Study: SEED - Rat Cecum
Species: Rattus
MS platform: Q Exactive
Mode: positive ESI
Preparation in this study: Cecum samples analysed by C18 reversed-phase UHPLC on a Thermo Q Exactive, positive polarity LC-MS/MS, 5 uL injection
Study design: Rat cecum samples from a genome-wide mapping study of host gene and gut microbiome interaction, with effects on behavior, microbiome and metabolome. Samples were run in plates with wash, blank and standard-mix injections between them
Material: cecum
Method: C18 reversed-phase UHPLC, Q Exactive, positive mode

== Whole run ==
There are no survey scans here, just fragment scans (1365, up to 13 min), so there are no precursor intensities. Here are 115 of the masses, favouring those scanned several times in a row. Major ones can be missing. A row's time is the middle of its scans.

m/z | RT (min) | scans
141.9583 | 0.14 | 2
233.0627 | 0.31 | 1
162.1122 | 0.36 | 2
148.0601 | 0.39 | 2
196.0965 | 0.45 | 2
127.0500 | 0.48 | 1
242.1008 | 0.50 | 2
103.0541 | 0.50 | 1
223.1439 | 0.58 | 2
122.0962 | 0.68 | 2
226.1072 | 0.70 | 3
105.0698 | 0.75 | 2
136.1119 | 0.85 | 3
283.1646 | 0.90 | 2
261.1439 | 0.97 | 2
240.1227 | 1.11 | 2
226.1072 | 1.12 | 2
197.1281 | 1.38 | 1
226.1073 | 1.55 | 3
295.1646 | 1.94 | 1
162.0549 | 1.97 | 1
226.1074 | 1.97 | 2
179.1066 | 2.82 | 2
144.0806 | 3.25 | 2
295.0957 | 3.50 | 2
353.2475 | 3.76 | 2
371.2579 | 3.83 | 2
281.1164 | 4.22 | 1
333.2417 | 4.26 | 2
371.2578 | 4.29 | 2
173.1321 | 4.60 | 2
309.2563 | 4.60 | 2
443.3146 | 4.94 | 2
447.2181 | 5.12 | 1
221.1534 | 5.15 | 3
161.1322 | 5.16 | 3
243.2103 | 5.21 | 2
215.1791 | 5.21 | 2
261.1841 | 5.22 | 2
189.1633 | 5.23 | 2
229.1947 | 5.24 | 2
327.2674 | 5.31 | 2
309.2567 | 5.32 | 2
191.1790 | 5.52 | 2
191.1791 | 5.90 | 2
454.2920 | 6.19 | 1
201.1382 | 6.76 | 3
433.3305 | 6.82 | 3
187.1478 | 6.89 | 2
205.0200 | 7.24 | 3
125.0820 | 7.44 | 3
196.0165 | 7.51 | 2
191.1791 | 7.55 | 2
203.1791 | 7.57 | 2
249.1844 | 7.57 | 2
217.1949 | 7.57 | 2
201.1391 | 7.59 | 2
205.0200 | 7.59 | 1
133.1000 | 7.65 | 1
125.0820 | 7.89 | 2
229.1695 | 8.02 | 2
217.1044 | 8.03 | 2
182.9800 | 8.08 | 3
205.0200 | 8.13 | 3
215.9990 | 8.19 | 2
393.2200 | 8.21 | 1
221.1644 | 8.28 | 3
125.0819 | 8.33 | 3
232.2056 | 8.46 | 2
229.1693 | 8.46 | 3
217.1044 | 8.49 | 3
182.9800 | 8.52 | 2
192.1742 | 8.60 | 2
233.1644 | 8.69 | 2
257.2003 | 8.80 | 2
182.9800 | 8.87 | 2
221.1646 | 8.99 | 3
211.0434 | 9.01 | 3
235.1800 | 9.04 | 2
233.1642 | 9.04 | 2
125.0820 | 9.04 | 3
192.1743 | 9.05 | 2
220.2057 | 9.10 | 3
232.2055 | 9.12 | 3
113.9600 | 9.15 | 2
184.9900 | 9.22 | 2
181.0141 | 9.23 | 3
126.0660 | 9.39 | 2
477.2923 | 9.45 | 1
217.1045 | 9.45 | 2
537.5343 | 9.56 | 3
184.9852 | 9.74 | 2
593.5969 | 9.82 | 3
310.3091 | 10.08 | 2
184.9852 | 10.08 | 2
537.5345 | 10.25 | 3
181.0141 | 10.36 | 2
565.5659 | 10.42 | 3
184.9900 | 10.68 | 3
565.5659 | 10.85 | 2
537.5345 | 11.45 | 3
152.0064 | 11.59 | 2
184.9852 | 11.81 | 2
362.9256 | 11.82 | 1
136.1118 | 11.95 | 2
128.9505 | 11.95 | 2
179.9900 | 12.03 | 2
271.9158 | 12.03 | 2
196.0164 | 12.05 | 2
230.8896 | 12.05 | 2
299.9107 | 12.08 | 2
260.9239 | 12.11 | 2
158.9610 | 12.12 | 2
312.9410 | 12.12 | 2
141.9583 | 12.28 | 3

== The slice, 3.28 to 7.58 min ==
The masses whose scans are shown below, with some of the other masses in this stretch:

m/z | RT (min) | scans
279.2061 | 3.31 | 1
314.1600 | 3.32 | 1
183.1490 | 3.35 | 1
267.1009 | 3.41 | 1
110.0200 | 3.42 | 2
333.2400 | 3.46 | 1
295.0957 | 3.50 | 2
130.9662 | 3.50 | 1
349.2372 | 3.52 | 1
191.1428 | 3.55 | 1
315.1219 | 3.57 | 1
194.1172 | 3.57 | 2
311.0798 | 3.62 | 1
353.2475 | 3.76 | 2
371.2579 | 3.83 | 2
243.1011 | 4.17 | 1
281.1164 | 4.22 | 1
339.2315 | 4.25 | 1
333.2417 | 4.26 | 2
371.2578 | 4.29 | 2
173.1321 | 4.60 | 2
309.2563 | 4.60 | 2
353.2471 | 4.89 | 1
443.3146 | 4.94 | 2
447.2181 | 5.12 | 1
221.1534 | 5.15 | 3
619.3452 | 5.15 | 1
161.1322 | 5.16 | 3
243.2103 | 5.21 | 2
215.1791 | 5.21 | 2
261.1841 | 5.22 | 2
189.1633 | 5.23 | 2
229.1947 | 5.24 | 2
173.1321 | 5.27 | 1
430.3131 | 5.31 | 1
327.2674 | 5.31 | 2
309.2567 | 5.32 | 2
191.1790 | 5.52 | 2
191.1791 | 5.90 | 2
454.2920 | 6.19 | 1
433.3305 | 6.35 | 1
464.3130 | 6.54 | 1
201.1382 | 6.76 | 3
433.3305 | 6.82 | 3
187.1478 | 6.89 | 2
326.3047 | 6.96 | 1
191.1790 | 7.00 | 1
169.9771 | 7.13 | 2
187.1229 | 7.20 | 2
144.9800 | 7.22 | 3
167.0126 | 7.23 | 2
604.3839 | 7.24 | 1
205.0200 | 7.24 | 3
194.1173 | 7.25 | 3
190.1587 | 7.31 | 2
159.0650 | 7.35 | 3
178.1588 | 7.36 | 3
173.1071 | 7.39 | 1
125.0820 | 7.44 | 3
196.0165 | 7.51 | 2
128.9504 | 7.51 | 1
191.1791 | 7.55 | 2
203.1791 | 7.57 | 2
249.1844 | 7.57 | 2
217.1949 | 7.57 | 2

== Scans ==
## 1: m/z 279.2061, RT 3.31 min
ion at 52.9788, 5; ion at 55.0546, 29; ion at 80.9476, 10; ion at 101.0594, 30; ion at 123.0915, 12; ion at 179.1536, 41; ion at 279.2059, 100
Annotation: Best ion formula, uncertain: C16H27N2O2+.
Annotated peaks: 279.2059 = C16H27N2O2+ (precursor); 179.1536 = C11H19N2+; 123.0915 = C7H11N2+; 101.0594 = C5H9O2+; 55.0546 = C4H7+

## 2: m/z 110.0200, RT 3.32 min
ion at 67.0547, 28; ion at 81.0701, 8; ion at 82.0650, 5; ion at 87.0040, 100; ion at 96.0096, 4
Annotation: Reads as inorganic or metal-containing ion. A better scan would help confirm this.

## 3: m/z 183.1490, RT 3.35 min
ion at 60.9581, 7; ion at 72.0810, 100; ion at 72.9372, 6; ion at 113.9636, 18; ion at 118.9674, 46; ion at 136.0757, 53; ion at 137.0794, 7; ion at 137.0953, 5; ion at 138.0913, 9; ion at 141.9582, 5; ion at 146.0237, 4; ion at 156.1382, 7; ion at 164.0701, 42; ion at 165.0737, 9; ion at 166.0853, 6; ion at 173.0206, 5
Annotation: Composition C10H19N2O+; not identified further. Much of the strong signal is not assigned to this ion.

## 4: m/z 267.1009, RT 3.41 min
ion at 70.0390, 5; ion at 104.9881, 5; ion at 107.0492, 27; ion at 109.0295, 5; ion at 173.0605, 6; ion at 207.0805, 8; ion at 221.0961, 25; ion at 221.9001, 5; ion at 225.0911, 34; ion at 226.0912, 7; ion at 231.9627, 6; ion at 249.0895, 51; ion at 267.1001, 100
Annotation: Composition C17H15O3+; not identified further.
Annotated peaks: 267.1001 = C17H15O3+ (precursor); 225.0911 = C15H13O2+; 221.0961 = C16H13O+; 207.0805 = C15H11O+; 107.0492 = C7H7O+

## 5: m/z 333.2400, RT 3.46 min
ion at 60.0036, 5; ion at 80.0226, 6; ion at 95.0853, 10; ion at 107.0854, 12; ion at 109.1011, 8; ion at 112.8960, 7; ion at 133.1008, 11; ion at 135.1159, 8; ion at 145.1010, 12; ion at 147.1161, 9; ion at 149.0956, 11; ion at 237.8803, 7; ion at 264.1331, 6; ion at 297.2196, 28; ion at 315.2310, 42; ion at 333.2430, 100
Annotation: Losses from the precursor: 2 H2O to 297.2196. Fragments with one fitting formula: 149.0956 C10H13O+, 147.1161 C11H15+, 133.1008 C10H13+, 109.1011 C8H13+, 107.0854 C8H11+, 95.0853 C7H11+. No confident formula. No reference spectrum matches.

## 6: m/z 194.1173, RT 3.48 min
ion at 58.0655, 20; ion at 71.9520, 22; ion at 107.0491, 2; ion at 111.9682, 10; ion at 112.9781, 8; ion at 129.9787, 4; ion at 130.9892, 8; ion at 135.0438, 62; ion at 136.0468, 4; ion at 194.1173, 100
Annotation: C11H16NO2+; most likely C11H16NO2 as [M]+. No structure assigned.
Annotated peaks: 194.1173 = C11H16NO2+ (precursor); 135.0438 = C8H7O2+; 58.0655 = C3H8N+
Chance of each structure for C11H16NO2 [M]+: 0.48 (4-carboxyphenyl)methyl-trimethylazanium, C[N+](C)(C)Cc1ccc(C(=O)O)cc1; 0.03 (3-carboxyphenyl)methyl-trimethylazanium, C[N+](C)(C)Cc1cccc(C(=O)O)c1; 0.49 not listed

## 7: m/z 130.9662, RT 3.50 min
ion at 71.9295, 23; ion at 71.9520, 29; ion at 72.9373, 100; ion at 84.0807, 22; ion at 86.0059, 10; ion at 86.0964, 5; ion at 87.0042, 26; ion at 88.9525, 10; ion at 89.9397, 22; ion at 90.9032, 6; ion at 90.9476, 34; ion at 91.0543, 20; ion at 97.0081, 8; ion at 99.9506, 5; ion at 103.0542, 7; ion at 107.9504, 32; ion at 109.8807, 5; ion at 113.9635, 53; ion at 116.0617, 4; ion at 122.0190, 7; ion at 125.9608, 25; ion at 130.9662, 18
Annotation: Reads as inorganic or metal-containing ion.

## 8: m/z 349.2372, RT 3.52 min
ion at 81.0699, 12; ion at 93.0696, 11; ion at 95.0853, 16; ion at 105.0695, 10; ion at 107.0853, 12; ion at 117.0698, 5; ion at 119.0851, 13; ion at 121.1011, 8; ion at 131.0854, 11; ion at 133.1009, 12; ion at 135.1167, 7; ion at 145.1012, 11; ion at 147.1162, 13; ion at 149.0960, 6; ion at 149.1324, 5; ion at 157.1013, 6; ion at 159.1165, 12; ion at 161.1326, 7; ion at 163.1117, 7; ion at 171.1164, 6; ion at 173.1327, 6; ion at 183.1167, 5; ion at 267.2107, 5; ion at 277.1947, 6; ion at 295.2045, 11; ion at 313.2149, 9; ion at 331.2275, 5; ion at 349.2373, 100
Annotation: [M+H]+ of C21H32O4; best candidate, uncertain: Alfadolone, CC12CC(=O)C3C(CCC4CC(O)CCC43C)C1CCC2C(=O)CO.
Annotated peaks: 349.2373 = C21H33O4+ (precursor); 331.2275 = C21H31O3+; 313.2149 = C21H29O2+; 295.2045 = C21H27O+; 277.1947 = C21H25+; 267.2107 = C20H27+; 183.1167 = C14H15+; 173.1327 = C13H17+; 171.1164 = C13H15+; 163.1117 = C11H15O+; 161.1326 = C12H17+; 159.1165 = C12H15+; 157.1013 = C12H13+; 149.1324 = C11H17+; 149.0960 = C10H13O+; 147.1162 = C11H15+; 145.1012 = C11H13+; 135.1167 = C10H15+; 133.1009 = C10H13+; 131.0854 = C10H11+; 121.1011 = C9H13+; 119.0851 = C9H11+; 117.0698 = C9H9+; 107.0853 = C8H11+; 105.0695 = C8H9+; 95.0853 = C7H11+; 93.0696 = C7H9+; 81.0699 = C6H9+
Chance of each structure for C21H32O4 [M+H]+: 0.63 Alfadolone, CC12CC(=O)C3C(CCC4CC(O)CCC43C)C1CCC2C(=O)CO; 0.05 CC(=O)C1(O)CCC2C3CCC4CC(O)CCC4(C)C3C(=O)CC21C; 0.04 CC12CCC(O)CC1CCC1C2CCC2(C)C1CC1OC12C(=O)CO; 0.28 not listed

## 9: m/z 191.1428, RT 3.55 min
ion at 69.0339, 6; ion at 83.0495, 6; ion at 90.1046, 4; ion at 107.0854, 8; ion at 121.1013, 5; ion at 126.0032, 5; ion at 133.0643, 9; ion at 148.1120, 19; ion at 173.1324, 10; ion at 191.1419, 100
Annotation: C13H19O+; most likely C13H18O as [M+H]+. No structure assigned.
Annotated peaks: 191.1419 = C13H19O+ (precursor); 173.1324 = C13H17+; 133.0643 = C9H9O+; 121.1013 = C9H13+; 107.0854 = C8H11+; 83.0495 = C5H7O+; 69.0339 = C4H5O+
Chance of each structure for C13H18O [M+H]+: 0.25 Damascenone, CC=CC(=O)C1=C(C)C=CCC1(C)C; 0.11 3-methyl-1-(3-tricyclo[3.2.1.02,4]octanyl)but-2-en-1-one, CC(C)=CC(=O)C1C2C3CCC(C3)C12; 0.06 3,7,9-trimethyldeca-2,4,6,8-tetraenal, CC(C)=CC(C)=CC=CC(C)=CC=O; 0.06 4-[(E)-but-2-enylidene]-3,5,5-trimethylcyclohex-2-en-1-one, CC=CC=C1C(C)=CC(=O)CC1(C)C; 0.05 6,10-dimethylundeca-3,5,7,9-tetraen-2-one, CC(=O)C=CC=C(C)C=CC=C(C)C; 0.47 not listed

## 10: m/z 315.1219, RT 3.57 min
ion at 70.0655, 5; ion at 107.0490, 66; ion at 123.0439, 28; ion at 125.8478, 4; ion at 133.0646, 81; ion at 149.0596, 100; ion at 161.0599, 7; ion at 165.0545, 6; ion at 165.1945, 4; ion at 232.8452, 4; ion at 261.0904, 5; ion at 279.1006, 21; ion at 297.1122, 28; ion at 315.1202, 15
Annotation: C18H19O5+; most likely C18H18O5 as [M+H]+. No structure assigned.
Annotated peaks: 315.1202 = C18H19O5+ (precursor); 297.1122 = C18H17O4+; 279.1006 = C18H15O3+; 261.0904 = C18H13O2+; 165.0545 = C9H9O3+; 161.0599 = C10H9O2+; 149.0596 = C9H9O2+; 133.0646 = C9H9O+; 123.0439 = C7H7O2+; 107.0490 = C7H7O+
Chance of each structure for C18H18O5 [M+H]+: 0.26 5-Hydroxyenterolactone, O=C1OCC(Cc2cccc(O)c2)C1Cc1cc(O)cc(O)c1; 0.10 4'-Hydroxyenterolactone, O=C1OCC(Cc2ccc(O)c(O)c2)C1Cc1cccc(O)c1; 0.08 4-Hydroxyenterolactone, O=C1OCC(Cc2cccc(O)c2)C1Cc1ccc(O)c(O)c1; 0.04 6'-Hydroxyenterolactone, O=C1OCC(Cc2cc(O)ccc2O)C1Cc1cccc(O)c1; 0.04 6-Hydroxyenterolactone, O=C1OCC(Cc2cccc(O)c2)C1Cc1cc(O)ccc1O; 0.48 not listed

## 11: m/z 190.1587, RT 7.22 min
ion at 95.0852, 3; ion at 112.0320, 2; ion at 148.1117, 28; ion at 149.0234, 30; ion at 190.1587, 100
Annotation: Best ion formula, uncertain: C13H20N+.
Annotated peaks: 190.1587 = C13H20N+ (precursor); 148.1117 = C10H14N+; 95.0852 = C7H11+

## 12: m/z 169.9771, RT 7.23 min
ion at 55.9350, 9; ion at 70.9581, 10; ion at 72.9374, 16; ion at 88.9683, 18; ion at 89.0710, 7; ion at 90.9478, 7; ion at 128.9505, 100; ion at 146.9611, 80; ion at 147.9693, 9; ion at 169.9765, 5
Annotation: Reads as inorganic or metal-containing ion.

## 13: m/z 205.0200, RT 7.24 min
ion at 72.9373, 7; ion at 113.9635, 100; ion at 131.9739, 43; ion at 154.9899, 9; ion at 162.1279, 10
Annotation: Reads as inorganic or metal-containing ion.

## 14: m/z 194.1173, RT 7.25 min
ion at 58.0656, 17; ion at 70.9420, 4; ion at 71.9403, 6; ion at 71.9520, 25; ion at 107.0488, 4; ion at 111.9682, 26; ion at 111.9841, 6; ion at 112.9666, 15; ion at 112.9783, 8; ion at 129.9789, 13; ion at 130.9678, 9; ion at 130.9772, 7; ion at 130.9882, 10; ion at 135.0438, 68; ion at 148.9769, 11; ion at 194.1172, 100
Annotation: C11H16NO2+; most likely C11H16NO2 as [M]+. No structure assigned.

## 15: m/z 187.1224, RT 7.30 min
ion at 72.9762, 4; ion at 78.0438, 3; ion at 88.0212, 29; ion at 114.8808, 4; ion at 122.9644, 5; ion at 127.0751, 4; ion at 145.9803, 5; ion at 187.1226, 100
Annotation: Best ion formula, uncertain: C12H15N2+. A better scan would help confirm this.

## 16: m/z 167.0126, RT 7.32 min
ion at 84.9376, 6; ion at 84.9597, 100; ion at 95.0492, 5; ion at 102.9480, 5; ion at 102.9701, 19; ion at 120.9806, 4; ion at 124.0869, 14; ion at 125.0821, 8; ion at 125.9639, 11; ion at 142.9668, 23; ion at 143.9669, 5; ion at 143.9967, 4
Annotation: Reads as inorganic or metal-containing ion.

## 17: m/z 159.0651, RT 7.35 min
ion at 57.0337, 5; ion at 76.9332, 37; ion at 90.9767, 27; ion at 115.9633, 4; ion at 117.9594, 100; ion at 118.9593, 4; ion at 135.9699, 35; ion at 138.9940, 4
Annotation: Reads as inorganic or metal-containing ion.

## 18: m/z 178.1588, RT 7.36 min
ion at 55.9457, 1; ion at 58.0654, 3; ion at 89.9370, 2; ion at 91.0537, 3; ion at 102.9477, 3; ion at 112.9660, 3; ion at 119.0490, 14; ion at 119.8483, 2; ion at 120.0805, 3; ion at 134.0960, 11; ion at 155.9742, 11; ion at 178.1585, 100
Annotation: Best ion formula, uncertain: C12H20N+.

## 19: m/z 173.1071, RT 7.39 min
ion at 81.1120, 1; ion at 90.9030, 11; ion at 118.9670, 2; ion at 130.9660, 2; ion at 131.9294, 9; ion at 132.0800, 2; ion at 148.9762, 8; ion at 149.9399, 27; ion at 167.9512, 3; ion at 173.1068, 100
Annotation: Reads as inorganic or metal-containing ion.

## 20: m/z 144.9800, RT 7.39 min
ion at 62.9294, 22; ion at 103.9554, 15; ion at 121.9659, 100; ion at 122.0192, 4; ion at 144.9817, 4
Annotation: Reads as inorganic or metal-containing ion.

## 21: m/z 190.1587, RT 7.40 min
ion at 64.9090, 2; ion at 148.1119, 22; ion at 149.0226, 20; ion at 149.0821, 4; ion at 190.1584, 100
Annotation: Best ion formula, uncertain: C13H20N+.

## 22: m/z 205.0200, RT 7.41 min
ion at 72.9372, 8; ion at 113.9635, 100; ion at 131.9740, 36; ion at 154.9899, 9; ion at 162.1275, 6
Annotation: Reads as inorganic or metal-containing ion.

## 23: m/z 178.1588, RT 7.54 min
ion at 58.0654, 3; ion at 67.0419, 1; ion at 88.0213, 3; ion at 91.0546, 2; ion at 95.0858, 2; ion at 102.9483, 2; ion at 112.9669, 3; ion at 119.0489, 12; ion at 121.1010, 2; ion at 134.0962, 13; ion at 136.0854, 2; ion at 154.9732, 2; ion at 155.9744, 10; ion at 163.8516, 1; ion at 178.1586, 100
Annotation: Best ion formula, uncertain: C12H20N+.

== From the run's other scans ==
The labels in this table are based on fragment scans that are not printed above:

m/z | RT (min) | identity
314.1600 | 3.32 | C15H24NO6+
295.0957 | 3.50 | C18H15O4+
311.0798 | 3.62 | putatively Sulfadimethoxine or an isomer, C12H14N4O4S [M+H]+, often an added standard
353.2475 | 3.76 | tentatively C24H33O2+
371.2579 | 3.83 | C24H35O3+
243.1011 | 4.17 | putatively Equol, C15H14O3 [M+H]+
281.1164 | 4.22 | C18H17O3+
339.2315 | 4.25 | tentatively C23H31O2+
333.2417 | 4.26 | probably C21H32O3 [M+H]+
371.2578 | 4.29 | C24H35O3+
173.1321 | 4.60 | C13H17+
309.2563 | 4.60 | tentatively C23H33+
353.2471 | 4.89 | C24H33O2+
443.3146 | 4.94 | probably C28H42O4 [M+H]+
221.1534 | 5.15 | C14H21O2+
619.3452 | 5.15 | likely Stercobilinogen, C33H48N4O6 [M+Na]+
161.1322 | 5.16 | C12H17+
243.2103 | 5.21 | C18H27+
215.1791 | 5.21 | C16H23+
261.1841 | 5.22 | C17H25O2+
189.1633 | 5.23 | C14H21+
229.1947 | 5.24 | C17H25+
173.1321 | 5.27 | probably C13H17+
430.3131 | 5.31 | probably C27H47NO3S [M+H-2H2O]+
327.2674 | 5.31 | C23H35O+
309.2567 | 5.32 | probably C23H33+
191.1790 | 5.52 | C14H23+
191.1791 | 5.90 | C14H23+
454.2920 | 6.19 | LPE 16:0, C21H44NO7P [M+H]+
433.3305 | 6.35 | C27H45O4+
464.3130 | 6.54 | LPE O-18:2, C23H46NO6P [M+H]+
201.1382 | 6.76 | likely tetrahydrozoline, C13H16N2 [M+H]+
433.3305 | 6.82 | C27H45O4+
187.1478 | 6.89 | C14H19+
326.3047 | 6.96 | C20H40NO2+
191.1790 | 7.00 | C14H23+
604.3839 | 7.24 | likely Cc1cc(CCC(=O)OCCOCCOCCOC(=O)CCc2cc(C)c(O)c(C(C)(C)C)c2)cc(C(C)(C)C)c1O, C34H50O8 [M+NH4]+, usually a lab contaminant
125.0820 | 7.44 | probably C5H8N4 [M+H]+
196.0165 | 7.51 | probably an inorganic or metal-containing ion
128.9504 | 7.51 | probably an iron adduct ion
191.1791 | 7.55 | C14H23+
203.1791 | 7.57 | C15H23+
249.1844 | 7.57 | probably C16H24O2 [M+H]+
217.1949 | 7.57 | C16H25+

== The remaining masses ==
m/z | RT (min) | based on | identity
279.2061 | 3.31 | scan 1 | tentatively C16H27N2O2+
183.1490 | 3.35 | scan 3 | probably C10H19N2O+ (the spectrum may be mixed)
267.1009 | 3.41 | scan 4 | C17H15O3+
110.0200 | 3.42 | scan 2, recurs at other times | probably an inorganic or metal-containing ion (perhaps background, or a peak's tail)
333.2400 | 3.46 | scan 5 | not assigned
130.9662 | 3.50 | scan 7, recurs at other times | probably an inorganic or metal-containing ion (perhaps background, or a peak's tail)
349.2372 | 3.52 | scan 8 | tentatively Alfadolone, C21H32O4 [M+H]+
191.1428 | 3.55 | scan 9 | probably C13H18O [M+H]+
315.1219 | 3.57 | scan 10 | probably C18H18O5 [M+H]+
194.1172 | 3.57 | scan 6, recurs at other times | probably C11H16NO2 [M]+ (perhaps background, or a peak's tail)
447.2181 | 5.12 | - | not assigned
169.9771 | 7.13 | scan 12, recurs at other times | probably an inorganic or metal-containing ion (perhaps background, or a peak's tail)
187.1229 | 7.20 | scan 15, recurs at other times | tentatively C12H15N2+ (perhaps background, or a peak's tail)
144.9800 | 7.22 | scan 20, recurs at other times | probably an inorganic or metal-containing ion (perhaps background, or a peak's tail)
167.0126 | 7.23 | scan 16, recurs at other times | probably an inorganic or metal-containing ion (perhaps background, or a peak's tail)
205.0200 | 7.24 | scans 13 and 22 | probably an inorganic or metal-containing ion
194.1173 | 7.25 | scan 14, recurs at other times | probably C11H16NO2 [M]+ (perhaps background, or a peak's tail)
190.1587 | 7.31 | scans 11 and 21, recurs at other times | tentatively C13H20N+ (perhaps background, or a peak's tail)
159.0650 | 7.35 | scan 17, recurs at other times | probably an inorganic or metal-containing ion (perhaps background, or a peak's tail)
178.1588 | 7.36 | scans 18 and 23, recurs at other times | tentatively C12H20N+ (perhaps background, or a peak's tail)
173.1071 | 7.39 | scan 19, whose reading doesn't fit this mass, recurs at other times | not assigned (perhaps background, or a peak's tail)